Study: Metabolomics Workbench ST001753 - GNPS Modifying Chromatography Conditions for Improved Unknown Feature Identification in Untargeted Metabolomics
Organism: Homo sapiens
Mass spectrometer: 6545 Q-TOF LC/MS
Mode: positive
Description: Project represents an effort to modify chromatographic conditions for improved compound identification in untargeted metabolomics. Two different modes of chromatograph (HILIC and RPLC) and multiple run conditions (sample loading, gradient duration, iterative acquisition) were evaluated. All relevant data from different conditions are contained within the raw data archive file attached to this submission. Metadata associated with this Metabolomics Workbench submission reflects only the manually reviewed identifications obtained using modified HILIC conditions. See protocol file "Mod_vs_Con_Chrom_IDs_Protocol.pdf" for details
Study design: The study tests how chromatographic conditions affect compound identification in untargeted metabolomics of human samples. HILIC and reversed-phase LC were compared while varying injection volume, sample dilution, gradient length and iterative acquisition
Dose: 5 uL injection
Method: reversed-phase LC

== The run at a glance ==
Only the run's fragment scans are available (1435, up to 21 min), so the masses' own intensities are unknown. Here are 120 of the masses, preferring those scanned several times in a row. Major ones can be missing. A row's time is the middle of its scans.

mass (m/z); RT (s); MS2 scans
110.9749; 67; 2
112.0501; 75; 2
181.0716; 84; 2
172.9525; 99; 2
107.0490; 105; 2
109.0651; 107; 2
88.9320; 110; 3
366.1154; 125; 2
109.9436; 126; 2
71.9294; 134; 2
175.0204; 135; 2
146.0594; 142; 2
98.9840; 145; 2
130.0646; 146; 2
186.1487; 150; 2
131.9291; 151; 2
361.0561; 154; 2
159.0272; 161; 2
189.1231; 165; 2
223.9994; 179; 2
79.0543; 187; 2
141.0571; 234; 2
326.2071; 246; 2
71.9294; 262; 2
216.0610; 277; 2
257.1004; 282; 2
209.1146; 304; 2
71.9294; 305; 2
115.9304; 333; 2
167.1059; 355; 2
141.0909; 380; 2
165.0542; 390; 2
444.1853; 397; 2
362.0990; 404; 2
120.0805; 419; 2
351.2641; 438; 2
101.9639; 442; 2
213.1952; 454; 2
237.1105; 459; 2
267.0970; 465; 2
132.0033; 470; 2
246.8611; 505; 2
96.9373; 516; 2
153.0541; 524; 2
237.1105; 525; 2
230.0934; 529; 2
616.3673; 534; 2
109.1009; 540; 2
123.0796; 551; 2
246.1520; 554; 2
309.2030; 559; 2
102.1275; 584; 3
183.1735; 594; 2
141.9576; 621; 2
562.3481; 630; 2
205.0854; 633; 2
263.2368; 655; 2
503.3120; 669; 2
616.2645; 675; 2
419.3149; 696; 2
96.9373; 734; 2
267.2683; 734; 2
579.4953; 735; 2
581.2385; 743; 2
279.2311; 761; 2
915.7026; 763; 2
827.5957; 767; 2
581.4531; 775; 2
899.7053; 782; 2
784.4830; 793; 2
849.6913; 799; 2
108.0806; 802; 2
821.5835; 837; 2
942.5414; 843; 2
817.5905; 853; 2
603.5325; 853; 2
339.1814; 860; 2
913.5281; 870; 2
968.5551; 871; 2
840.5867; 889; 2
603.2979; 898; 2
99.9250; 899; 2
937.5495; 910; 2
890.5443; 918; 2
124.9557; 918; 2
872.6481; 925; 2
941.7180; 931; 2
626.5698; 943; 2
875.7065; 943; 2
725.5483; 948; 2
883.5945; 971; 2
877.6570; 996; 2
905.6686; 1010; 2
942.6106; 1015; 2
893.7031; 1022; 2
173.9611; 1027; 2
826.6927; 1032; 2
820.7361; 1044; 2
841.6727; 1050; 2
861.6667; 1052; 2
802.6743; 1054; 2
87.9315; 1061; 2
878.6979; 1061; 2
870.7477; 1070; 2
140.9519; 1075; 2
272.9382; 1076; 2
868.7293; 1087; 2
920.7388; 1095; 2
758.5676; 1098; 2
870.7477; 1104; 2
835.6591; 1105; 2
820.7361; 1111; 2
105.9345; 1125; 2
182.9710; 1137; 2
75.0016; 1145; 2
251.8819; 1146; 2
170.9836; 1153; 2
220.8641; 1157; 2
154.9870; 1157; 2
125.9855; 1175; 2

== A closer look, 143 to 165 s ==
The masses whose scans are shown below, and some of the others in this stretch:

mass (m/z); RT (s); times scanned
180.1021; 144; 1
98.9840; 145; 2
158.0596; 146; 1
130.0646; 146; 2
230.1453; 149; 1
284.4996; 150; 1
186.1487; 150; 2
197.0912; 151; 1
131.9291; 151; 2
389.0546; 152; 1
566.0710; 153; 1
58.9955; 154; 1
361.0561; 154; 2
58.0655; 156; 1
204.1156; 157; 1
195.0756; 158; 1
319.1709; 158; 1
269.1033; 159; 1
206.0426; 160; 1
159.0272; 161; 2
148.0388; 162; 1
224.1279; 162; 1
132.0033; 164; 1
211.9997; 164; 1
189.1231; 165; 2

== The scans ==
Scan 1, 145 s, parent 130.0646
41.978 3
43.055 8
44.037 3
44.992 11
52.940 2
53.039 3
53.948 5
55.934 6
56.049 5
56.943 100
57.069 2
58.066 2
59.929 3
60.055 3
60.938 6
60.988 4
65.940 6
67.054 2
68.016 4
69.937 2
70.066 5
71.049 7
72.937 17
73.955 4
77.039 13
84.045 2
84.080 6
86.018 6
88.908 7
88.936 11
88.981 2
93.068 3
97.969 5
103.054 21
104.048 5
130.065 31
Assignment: Mass differences fit HCN to 103.054. By mass alone: 103.054 C8H7+, 77.039 C6H5+. No confident formula. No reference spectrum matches.

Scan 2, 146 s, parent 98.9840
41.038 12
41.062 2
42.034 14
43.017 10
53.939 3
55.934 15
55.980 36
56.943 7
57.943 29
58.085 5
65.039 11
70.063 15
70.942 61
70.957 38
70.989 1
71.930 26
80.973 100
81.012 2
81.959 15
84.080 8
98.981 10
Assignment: Reads as inorganic or metal-containing ion.

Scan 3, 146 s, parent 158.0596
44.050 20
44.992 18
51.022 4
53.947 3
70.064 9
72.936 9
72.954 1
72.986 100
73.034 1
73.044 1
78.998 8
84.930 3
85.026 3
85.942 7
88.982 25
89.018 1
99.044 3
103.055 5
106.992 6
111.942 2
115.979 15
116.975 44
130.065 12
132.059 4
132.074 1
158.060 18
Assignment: Mass differences fit CO to 130.065. By mass alone: 130.065 C9H8N+, 44.050 C2H6N+. No confident formula. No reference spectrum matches.

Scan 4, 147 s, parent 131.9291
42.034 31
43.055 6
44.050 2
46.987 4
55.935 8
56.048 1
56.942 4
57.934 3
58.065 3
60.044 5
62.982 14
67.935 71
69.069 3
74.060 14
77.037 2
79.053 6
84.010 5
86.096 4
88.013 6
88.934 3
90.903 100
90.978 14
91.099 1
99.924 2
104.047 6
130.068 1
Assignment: Reads as inorganic or metal-containing ion.

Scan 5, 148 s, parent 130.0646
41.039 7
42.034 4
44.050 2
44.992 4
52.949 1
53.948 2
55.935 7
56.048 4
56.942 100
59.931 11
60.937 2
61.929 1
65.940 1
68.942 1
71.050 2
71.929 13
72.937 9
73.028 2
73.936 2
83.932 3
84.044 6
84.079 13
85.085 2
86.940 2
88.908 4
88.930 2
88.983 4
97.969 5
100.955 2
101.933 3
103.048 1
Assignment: By mass alone: 41.039 C3H5+. No confident formula. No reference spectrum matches.

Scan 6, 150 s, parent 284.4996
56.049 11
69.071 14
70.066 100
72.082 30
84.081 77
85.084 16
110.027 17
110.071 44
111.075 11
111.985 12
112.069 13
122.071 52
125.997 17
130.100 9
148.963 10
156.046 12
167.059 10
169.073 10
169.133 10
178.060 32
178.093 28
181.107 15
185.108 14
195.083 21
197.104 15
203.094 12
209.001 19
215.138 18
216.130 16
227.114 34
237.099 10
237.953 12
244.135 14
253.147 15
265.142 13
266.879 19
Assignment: By mass alone: 84.081 C5H10N+, 72.082 C4H10N+, 70.066 C4H8N+, 69.071 C5H9+, 56.049 C3H6N+. Often a marker: 84.081 (lysine or pipecolate immonium), 70.066 (proline immonium); isomers are possible. No confident formula. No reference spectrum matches.

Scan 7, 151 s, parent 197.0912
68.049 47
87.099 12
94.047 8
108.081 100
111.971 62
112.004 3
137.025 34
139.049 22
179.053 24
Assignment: Ion formula probably C9H13N2O3+.
Assigned peaks:
68.049: C4H6N+ loss of C5H7NO3
108.081: C7H10N+ loss of C2H3NO3
139.049: C6H7N2O2+ loss of C3H6O

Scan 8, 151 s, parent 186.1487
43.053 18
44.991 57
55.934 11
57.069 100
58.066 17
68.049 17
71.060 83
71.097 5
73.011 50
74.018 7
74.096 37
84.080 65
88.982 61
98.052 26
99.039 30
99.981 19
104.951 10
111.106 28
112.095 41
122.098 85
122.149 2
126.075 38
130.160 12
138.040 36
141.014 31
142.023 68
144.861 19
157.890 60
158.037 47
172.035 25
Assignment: Likely formula C10H19NO2 ([M+H]+, ion C10H20NO2+). Much of the strong signal is not assigned to this ion.

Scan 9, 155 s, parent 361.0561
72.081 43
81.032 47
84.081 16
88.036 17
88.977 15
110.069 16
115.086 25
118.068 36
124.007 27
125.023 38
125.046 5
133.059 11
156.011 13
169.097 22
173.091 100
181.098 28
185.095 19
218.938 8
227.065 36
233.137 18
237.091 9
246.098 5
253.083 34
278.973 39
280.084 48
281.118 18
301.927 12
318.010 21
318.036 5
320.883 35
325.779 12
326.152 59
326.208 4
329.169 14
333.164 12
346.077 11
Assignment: By mass alone: 115.086 C5H11N2O+, 84.081 C5H10N+, 72.081 C4H10N+. Often a marker: 84.081 (lysine or pipecolate immonium); isomers are possible. No confident formula. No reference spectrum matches.

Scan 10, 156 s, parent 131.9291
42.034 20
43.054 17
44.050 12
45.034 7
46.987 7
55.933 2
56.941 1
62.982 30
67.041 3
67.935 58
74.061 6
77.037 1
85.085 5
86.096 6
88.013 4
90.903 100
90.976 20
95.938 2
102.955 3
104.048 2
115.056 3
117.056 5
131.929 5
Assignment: Reads as inorganic or metal-containing ion.

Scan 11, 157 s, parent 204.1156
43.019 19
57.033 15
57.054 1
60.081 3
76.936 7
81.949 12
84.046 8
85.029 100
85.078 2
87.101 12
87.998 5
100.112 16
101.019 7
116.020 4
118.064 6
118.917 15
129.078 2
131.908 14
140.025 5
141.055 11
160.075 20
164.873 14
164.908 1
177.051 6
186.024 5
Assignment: By mass alone: 100.112 C6H14N+, 57.033 C3H5O+. No confident formula. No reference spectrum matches.

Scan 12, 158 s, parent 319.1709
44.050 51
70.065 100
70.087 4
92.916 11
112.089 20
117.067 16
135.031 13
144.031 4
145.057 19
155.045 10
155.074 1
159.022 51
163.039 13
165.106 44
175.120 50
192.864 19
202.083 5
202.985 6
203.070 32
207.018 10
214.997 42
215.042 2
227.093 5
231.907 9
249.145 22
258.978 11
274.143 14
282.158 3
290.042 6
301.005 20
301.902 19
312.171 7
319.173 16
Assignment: By mass alone: 70.065 C4H8N+, 44.050 C2H6N+. Often a marker: 70.065 (proline immonium); isomers are possible. No confident formula. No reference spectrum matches.

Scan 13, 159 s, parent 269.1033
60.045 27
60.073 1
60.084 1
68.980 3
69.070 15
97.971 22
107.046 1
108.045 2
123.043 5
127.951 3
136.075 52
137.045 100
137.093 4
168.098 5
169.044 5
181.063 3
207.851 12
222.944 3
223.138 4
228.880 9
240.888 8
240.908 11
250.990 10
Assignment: By mass alone: 69.070 C5H9+, 60.045 C2H6NO+. Formula candidates: C14H13N4O2+ 0.35. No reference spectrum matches.

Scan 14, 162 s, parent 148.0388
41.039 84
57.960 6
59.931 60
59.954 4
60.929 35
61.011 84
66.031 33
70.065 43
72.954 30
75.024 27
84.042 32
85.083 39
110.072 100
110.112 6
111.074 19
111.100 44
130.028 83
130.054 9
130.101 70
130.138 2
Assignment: Ion formula probably C8H6NO2+. The call may need more than this one scan. Much of the strong signal is not assigned to this ion.

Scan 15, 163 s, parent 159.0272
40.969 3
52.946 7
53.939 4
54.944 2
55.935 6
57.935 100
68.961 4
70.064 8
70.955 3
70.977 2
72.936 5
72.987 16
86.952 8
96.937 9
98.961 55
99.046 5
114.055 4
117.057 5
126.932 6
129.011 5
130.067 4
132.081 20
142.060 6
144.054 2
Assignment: No confident formula. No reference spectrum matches.

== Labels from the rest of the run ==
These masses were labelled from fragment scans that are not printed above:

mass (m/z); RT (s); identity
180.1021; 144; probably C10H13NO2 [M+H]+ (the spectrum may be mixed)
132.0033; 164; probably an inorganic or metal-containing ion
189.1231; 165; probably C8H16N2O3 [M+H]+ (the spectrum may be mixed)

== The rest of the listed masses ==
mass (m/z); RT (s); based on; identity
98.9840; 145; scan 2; probably an inorganic or metal-containing ion
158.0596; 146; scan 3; not assigned
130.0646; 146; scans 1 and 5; not assigned
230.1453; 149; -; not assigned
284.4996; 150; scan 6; not assigned
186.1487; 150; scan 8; probably C10H19NO2 [M+H]+ (the spectrum may be mixed)
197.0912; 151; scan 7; tentatively C9H13N2O3+
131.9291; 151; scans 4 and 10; probably an inorganic or metal-containing ion
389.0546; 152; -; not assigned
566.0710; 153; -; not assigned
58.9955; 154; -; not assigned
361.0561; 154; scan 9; not assigned
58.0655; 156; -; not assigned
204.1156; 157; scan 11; not assigned
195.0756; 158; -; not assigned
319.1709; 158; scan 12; not assigned
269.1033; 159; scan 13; not assigned
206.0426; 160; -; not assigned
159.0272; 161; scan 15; not assigned
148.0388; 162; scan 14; tentatively C8H6NO2+ (the spectrum may be mixed)
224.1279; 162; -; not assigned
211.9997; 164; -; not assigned